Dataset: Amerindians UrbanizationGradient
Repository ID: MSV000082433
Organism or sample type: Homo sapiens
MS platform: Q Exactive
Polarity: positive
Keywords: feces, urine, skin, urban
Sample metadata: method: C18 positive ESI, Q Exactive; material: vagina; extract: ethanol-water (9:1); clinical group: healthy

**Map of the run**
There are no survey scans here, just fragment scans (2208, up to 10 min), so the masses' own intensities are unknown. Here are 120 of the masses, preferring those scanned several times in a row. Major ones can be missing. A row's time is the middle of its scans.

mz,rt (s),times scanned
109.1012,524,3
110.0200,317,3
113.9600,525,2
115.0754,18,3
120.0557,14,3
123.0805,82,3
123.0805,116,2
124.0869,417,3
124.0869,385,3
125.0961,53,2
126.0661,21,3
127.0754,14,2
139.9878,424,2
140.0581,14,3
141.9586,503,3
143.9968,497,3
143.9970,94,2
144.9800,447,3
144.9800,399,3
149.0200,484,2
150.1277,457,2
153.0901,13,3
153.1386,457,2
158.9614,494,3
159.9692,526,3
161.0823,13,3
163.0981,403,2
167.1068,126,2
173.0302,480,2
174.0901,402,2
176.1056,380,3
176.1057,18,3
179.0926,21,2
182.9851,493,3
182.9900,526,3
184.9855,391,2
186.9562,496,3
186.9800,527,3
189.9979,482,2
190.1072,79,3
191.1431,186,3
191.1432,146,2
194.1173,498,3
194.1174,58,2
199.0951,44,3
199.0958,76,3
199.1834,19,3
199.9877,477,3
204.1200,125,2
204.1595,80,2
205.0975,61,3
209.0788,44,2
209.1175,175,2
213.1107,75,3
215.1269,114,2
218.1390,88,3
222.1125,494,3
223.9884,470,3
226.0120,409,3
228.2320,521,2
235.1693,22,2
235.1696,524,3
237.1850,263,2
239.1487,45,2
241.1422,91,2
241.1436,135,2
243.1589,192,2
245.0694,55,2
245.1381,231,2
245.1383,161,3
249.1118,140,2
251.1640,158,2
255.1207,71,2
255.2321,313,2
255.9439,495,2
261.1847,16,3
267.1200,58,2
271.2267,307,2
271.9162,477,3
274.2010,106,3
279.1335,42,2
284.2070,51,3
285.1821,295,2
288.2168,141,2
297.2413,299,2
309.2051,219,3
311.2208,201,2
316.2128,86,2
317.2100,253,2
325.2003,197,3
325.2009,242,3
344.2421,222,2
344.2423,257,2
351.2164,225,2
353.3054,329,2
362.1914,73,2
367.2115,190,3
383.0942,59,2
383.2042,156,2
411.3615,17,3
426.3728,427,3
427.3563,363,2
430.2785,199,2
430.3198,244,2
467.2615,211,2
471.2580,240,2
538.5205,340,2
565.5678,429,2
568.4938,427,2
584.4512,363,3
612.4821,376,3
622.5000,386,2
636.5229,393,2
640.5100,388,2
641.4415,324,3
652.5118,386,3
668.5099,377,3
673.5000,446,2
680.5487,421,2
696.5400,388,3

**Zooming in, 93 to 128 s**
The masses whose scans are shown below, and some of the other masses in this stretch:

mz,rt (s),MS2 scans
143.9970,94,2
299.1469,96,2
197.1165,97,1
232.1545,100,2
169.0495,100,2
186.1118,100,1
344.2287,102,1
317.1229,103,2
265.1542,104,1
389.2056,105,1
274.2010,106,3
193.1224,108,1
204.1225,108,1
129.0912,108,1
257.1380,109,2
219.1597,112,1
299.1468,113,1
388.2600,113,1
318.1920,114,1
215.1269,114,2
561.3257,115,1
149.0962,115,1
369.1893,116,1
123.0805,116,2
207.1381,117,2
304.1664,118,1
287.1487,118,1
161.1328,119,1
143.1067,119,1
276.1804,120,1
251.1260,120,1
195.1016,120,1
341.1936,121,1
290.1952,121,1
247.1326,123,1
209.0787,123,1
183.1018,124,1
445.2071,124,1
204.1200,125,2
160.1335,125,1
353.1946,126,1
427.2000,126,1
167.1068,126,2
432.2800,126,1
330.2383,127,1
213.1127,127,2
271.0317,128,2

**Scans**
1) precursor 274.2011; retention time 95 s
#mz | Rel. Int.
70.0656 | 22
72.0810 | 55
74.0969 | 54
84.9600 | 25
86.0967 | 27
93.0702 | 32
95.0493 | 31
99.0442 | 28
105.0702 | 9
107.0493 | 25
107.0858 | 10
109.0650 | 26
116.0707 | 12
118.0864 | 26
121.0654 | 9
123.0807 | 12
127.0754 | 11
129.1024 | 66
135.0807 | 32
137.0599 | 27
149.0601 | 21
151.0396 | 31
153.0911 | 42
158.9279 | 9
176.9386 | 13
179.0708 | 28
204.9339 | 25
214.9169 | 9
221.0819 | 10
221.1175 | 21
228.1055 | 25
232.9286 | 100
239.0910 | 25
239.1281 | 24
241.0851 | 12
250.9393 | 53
Best ion formula, uncertain: C14H28NO4+. This scan alone may not settle the call.

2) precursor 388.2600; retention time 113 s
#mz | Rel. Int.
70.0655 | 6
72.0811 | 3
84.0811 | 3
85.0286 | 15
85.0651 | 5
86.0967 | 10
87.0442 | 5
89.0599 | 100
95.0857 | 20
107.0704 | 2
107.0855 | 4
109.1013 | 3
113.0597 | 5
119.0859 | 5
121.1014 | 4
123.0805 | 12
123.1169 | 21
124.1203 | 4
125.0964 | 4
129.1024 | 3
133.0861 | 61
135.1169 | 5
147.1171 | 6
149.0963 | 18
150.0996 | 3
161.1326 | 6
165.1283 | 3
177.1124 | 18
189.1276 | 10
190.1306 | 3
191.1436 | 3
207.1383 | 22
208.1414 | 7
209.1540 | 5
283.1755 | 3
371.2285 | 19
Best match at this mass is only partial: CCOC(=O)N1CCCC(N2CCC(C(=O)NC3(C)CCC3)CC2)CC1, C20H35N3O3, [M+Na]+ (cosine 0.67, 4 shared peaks). Small ions: 161.1326 C12H17+, 147.1171 C11H15+, 123.1169 C9H15+, 95.0857 C7H11+, 89.0599 C4H9O2+, 86.0967 C5H12N+, 85.0286 C4H5O2+, 70.0655 C4H8N+.

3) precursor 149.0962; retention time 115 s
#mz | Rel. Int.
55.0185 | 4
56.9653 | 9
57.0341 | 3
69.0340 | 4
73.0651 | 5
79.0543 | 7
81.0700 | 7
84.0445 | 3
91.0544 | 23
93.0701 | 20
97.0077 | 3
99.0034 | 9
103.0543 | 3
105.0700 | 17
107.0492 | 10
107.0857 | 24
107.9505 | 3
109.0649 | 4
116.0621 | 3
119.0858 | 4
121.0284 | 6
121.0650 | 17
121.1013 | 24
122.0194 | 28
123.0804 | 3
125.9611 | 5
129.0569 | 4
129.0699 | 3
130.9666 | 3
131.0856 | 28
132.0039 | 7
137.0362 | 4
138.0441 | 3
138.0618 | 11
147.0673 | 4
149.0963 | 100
Composition C10H13O+; not identified further.
Fragment ions:
  m/z 149.0963 C10H13O+ precursor
  m/z 131.0856 C10H11+ (H2O lost)
  m/z 121.0650 C8H9O+ (C2H4 lost)
  m/z 119.0858 C9H11+ (CH2O lost)
  m/z 116.0621 C9H8+•
  m/z 109.0649 C7H9O+ (C3H4 lost)
  m/z 107.0857 C8H11+ (C2H2O lost)
  m/z 107.0492 C7H7O+ (C3H6 lost)
  m/z 105.0700 C8H9+ (C2H4O lost)
  m/z 103.0543 C8H7+ (C2H6O lost)
  m/z 93.0701 C7H9+ (C3H4O lost)
  m/z 91.0544 C7H7+ (C3H6O lost)
  m/z 81.0700 C6H9+ (C4H4O lost)
  m/z 79.0543 C6H7+ (C4H6O lost)
  m/z 73.0651 C4H9O+ (C6H4 lost)
  m/z 69.0340 C4H5O+ (C6H8 lost)
  m/z 57.0341 C3H5O+ (C7H8 lost)
  m/z 55.0185 C3H3O+ (C7H10 lost)

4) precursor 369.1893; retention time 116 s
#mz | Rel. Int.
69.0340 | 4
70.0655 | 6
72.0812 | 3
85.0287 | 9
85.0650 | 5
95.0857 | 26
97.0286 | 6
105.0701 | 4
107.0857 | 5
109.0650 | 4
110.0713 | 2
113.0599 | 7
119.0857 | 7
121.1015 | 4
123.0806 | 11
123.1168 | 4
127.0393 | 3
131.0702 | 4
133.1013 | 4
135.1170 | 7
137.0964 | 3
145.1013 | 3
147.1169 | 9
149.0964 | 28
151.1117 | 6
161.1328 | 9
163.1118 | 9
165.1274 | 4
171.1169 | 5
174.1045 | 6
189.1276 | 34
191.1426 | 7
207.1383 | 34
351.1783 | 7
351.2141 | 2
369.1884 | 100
Neutral losses: H2O to 351.1783, C6H10O5 to 207.1383, C6H12O6 to 189.1276. Small ions: 171.1169 C13H15+, 161.1328 C12H17+, 147.1169 C11H15+, 145.1013 C11H13+, 123.1168 C9H15+, 119.0857 C9H11+, 107.0857 C8H11+, 105.0701 C8H9+, 95.0857 C7H11+, 85.0287 C4H5O2+, 72.0812 C4H10N+, 70.0655 C4H8N+, 69.0340 C4H5O+.

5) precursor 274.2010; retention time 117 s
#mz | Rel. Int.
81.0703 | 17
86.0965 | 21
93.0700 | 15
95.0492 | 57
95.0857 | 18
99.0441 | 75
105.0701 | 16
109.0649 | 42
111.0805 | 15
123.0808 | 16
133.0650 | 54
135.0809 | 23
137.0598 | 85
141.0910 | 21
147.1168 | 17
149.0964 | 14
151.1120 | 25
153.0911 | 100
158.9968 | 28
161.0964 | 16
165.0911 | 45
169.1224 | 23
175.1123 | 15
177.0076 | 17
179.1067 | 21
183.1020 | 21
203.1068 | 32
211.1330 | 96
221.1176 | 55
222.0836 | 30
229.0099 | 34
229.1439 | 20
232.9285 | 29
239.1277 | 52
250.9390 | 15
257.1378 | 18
Best ion formula, uncertain: C14H28NO4+.
Fragment ions:
  m/z 229.1439 C12H21O4+ (C2H7N lost)
  m/z 211.1330 C12H19O3+
  m/z 179.1067 C11H15O2+
  m/z 175.1123 C12H15O+
  m/z 169.1224 C10H17O2+
  m/z 161.0964 C11H13O+
  m/z 149.0964 C10H13O+
  m/z 147.1168 C11H15+
  m/z 141.0910 C8H13O2+
  m/z 137.0598 C8H9O2+
  m/z 135.0809 C9H11O+
  m/z 133.0650 C9H9O+
  m/z 111.0805 C7H11O+
  m/z 109.0649 C7H9O+
  m/z 105.0701 C8H9+
  m/z 99.0441 C5H7O2+
  m/z 95.0857 C7H11+
  m/z 95.0492 C6H7O+
  m/z 93.0700 C7H9+
  m/z 81.0703 C6H9+

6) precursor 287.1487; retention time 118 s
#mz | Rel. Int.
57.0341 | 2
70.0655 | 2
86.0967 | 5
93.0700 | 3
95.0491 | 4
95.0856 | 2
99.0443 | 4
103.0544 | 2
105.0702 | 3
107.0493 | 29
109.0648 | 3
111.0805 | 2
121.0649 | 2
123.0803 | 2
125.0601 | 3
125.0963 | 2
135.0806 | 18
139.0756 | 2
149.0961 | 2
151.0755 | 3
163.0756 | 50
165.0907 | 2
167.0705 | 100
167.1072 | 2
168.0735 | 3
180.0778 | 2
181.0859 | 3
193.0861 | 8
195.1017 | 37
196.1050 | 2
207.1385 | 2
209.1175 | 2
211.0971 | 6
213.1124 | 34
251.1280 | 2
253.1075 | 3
C14H23O6+; most likely C14H22O6 as [M+H]+. No structure assigned.
Structure candidates for C14H22O6 [M+H]+, most likely first:
  0.14 COc1cc(CCCO)cc(OC)c1OC(CO)CO
  0.86 something else
Fragment ions:
  m/z 213.1124 C11H17O4+ (C3H6O2 lost)
  m/z 211.0971 C11H15O4+ (C3H8O2 lost)
  m/z 195.1017 C11H15O3+ (C3H8O3 lost)
  m/z 193.0861 C11H13O3+
  m/z 167.0705 C9H11O3+
  m/z 135.0806 C9H11O+
  m/z 107.0493 C7H7O+
  m/z 95.0491 C6H7O+

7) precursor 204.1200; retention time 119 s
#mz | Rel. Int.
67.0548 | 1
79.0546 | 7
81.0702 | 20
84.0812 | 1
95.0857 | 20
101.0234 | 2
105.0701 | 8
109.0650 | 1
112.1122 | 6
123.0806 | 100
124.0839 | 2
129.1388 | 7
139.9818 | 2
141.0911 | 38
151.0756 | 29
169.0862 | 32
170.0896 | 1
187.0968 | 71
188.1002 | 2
Unknown.

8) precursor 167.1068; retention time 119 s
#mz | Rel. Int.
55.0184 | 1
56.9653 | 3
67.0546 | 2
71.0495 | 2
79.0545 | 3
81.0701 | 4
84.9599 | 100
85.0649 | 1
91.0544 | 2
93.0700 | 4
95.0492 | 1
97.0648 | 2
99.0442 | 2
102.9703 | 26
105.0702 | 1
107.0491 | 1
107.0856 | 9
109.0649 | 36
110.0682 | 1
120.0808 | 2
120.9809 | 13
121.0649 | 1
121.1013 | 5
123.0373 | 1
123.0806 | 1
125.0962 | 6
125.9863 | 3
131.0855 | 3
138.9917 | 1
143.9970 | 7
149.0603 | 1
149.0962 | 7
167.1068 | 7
C10H15O2+; most likely C10H14O2 as [M+H]+. No structure assigned. Some main peaks are unassigned, so the spectrum may be mixed.

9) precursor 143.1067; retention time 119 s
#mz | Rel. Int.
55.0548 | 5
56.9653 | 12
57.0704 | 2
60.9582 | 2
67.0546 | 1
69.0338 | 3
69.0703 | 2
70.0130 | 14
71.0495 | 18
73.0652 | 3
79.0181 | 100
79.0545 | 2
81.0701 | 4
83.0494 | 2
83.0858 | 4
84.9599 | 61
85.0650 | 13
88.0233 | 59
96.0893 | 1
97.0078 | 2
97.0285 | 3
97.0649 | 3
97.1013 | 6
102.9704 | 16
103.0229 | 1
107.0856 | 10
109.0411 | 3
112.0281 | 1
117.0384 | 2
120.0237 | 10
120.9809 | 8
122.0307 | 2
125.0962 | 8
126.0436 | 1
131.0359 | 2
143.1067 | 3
C8H15O2+; most likely C8H14O2 as [M+H]+. No structure assigned. Some main peaks are unassigned, so the spectrum may be mixed.

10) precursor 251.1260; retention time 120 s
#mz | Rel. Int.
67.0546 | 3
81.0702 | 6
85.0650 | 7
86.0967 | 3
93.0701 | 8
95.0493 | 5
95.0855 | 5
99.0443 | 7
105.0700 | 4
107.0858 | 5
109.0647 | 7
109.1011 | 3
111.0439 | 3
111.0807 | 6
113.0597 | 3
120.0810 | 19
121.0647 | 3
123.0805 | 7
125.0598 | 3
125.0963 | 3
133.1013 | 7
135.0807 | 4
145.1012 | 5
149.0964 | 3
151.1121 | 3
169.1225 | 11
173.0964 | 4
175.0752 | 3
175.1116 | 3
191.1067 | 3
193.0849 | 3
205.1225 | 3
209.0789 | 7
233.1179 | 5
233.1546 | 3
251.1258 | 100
Neutral losses: C3H6 to 209.0789. Small ions: 145.1012 C11H13+, 120.0810 C8H10N+, 109.1011 C8H13+, 107.0858 C8H11+, 105.0700 C8H9+, 95.0855 C7H11+, 93.0701 C7H9+, 86.0967 C5H12N+, 81.0702 C6H9+, 67.0546 C5H7+.

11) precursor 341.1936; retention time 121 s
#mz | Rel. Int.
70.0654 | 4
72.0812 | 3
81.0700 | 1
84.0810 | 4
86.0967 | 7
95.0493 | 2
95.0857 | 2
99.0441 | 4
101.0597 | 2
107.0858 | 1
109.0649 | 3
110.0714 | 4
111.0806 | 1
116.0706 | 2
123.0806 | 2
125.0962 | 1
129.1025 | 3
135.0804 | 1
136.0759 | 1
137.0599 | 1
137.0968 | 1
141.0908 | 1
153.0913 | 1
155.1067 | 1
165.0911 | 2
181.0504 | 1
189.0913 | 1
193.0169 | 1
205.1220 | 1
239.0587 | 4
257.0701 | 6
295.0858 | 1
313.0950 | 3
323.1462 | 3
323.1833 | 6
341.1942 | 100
Neutral losses: H2O to 323.1833. Small ions: 137.0968 C9H13O+, 116.0706 C5H10NO2+, 107.0858 C8H11+, 95.0857 C7H11+, 86.0967 C5H12N+, 84.0810 C5H10N+, 81.0700 C6H9+, 72.0812 C4H10N+, 70.0654 C4H8N+.

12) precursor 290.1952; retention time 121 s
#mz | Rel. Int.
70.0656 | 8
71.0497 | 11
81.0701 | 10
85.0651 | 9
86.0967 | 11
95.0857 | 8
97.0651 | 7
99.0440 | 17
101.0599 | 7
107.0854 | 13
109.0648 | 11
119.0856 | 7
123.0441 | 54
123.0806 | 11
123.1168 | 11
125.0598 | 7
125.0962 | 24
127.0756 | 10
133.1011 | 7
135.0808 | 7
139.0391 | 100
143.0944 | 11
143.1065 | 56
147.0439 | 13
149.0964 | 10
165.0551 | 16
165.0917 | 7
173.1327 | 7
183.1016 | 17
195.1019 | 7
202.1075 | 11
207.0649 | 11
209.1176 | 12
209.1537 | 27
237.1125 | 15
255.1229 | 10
Best ion formula, uncertain: C14H28NO5+. This scan alone may not settle the call.
Fragment ions:
  m/z 209.1537 C13H21O2+
  m/z 209.1176 C12H17O3+
  m/z 202.1075 C9H16NO4+ (C5H12O lost)
  m/z 195.1019 C11H15O3+
  m/z 173.1327 C13H17+
  m/z 149.0964 C10H13O+
  m/z 147.0439 C9H7O2+
  m/z 143.1065 C8H15O2+
  m/z 139.0391 C7H7O3+
  m/z 135.0808 C9H11O+
  m/z 127.0756 C7H11O2+
  m/z 125.0598 C7H9O2+
  m/z 123.1168 C9H15+
  m/z 123.0441 C7H7O2+
  m/z 119.0856 C9H11+
  m/z 109.0648 C7H9O+
  m/z 107.0854 C8H11+
  m/z 101.0599 C5H9O2+
  m/z 99.0440 C5H7O2+
  m/z 97.0651 C6H9O+
  m/z 95.0857 C7H11+
  m/z 86.0967 C5H12N+
  m/z 85.0651 C5H9O+
  m/z 81.0701 C6H9+
  m/z 71.0497 C4H7O+
  m/z 70.0656 C4H8N+

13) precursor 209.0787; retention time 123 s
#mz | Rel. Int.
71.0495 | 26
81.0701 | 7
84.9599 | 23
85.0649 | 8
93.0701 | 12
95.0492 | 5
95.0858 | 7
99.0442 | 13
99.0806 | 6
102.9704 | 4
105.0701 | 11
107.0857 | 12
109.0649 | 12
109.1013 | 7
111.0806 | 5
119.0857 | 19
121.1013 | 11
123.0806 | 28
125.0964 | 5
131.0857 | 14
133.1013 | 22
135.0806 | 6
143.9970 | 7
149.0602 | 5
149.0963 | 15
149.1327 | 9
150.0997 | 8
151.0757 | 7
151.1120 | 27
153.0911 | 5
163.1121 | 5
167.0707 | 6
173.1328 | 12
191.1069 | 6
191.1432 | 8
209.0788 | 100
Best ion formula, uncertain: C9H14NaO4+.
Fragment ions:
  m/z 209.0788 C9H14NaO4+ precursor
  m/z 167.0707 C9H11O3+
  m/z 151.0757 C9H11O2+
  m/z 149.0602 C9H9O2+
  m/z 135.0806 C9H11O+
  m/z 111.0806 C7H11O+ (C2H3NaO3 lost)
  m/z 109.0649 C7H9O+
  m/z 107.0857 C8H11+
  m/z 105.0701 C8H9+
  m/z 99.0806 C6H11O+
  m/z 99.0442 C5H7O2+
  m/z 95.0858 C7H11+
  m/z 95.0492 C6H7O+
  m/z 93.0701 C7H9+
  m/z 85.0649 C5H9O+
  m/z 81.0701 C6H9+
  m/z 71.0495 C4H7O+

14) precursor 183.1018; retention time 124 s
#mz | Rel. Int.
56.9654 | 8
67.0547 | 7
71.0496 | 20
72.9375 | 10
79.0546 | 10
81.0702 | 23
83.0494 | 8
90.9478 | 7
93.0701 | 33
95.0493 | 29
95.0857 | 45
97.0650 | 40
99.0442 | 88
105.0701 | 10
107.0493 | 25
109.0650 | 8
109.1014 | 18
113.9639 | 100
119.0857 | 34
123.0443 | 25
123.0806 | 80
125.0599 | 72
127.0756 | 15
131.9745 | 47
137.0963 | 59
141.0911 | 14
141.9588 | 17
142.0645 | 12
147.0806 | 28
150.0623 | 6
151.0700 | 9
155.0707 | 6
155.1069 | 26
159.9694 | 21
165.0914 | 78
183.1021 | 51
C10H15O3+; most likely C10H14O3 as [M+H]+. No structure assigned.
Fragment ions:
  m/z 183.1021 C10H15O3+ precursor
  m/z 165.0914 C10H13O2+ (H2O lost)
  m/z 155.1069 C9H15O2+ (CO lost)
  m/z 155.0707 C8H11O3+ (C2H4 lost)
  m/z 147.0806 C10H11O+ (2 H2O lost)
  m/z 141.0911 C8H13O2+ (C2H2O lost)
  m/z 137.0963 C9H13O+ (CH2O2 lost)
  m/z 127.0756 C7H11O2+ (C3H4O lost)
  m/z 125.0599 C7H9O2+ (C3H6O lost)
  m/z 123.0443 C7H7O2+ (C3H8O lost)
  m/z 119.0857 C9H11+ (CH2O2 + H2O lost)
  m/z 109.1014 C8H13+ (C2H2O3 lost)
  m/z 109.0650 C7H9O+ (C3H6O2 lost)
  m/z 107.0493 C7H7O+ (C3H8O2 lost)
  m/z 105.0701 C8H9+ (C2H6O3 lost)
  m/z 99.0442 C5H7O2+ (C5H8O lost)
  m/z 97.0650 C6H9O+ (C4H6O2 lost)
  m/z 95.0857 C7H11+ (C3H4O3 lost)
  m/z 95.0493 C6H7O+ (C4H8O2 lost)
  m/z 93.0701 C7H9+ (C3H6O3 lost)
  m/z 83.0494 C5H7O+
  m/z 81.0702 C6H9+
  m/z 79.0546 C6H7+
  m/z 71.0496 C4H7O+
  m/z 67.0547 C5H7+

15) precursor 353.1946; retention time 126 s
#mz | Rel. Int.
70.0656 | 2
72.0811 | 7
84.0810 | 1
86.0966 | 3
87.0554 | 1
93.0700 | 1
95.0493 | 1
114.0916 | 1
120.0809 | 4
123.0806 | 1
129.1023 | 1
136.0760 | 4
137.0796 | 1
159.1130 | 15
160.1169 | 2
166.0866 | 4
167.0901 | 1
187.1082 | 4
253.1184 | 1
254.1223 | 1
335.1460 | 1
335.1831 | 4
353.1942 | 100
Candidate ion formulas, none certain: C15H25N6O4+, score 0.28. Neutral losses: H2O to 335.1831. Small ions: 120.0809 C8H10N+, 87.0554 C3H7N2O+, 86.0966 C5H12N+, 84.0810 C5H10N+, 72.0811 C4H10N+, 70.0656 C4H8N+.

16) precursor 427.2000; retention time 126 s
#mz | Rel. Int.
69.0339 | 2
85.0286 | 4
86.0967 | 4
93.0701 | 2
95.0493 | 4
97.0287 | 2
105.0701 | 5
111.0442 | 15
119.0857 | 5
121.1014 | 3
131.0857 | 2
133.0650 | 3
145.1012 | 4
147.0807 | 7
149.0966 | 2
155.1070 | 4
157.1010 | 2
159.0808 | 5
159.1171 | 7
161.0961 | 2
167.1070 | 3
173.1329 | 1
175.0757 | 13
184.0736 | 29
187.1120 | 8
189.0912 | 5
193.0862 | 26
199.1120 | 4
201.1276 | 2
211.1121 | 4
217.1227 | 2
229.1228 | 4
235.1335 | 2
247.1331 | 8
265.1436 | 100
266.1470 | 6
Reads as calcium adduct ion (CaC18H33N3O6+).

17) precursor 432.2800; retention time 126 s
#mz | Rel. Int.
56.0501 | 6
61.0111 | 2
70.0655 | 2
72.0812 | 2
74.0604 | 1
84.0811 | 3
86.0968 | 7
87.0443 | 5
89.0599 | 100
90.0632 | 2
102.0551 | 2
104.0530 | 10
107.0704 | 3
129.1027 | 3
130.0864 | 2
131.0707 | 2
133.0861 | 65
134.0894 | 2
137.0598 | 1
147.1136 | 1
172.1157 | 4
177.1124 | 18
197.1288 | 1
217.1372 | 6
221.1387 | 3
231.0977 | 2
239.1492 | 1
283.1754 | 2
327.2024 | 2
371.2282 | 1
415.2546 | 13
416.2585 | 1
Likely Nonaethylene glycol, OCCOCCOCCOCCOCCOCCOCCOCCOCCO (C18H38O10, [M+NH4]+). Class: Organooxygen compounds.
Structure candidates for C18H38O10 [M+NH4]+, most likely first:
  0.86 Nonaethylene glycol, OCCOCCOCCOCCOCCOCCOCCOCCOCCO
  0.14 something else
Fragment ions:
  m/z 415.2546 C18H39O10+ (NH3 lost)
  m/z 177.1124 C8H17O4+ from *CCOCCOCCOCCO
  m/z 89.0599 C4H9O2+ from *CCOCCO
  m/z 87.0443 C4H7O2+

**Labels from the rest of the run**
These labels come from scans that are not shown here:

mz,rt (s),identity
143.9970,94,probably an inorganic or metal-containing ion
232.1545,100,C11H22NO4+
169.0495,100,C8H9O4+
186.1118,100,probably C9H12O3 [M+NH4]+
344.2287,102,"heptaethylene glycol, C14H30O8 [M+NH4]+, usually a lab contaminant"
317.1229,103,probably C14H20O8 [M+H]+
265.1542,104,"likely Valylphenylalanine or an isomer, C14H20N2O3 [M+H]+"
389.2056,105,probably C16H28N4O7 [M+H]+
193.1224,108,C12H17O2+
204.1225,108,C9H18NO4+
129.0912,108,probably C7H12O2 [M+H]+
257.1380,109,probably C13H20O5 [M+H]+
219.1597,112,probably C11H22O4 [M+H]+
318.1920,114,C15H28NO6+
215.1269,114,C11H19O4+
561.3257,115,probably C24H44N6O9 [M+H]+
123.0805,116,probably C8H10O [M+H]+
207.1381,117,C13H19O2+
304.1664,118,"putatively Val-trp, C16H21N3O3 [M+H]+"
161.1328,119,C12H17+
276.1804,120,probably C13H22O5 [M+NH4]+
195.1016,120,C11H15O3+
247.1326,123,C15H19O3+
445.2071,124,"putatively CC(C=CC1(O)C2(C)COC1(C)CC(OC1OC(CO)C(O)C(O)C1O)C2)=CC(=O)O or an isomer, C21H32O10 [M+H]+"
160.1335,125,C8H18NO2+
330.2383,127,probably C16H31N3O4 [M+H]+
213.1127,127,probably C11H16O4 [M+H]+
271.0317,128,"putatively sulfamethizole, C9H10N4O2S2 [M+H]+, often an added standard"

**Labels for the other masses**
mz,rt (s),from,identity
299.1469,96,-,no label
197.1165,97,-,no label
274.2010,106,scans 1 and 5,tentatively C14H28NO4+
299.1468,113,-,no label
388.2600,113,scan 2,no label
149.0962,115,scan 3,C10H13O+
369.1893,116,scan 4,no label
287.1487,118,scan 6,probably C14H22O6 [M+H]+
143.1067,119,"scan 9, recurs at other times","probably C8H14O2 [M+H]+ (the spectrum may be mixed) (perhaps background, or a peak's tail)"
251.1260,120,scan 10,no label
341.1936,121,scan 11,no label
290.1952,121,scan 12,tentatively C14H28NO5+
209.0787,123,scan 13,tentatively C9H14NaO4+
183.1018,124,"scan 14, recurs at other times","probably C10H14O3 [M+H]+ (perhaps background, or a peak's tail)"
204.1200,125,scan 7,no label
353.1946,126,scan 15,no label
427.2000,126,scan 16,probably a calcium adduct ion
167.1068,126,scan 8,probably C10H14O2 [M+H]+ (the spectrum may be mixed)
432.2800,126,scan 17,"likely Nonaethylene glycol, C18H38O10 [M+NH4]+, usually a lab contaminant"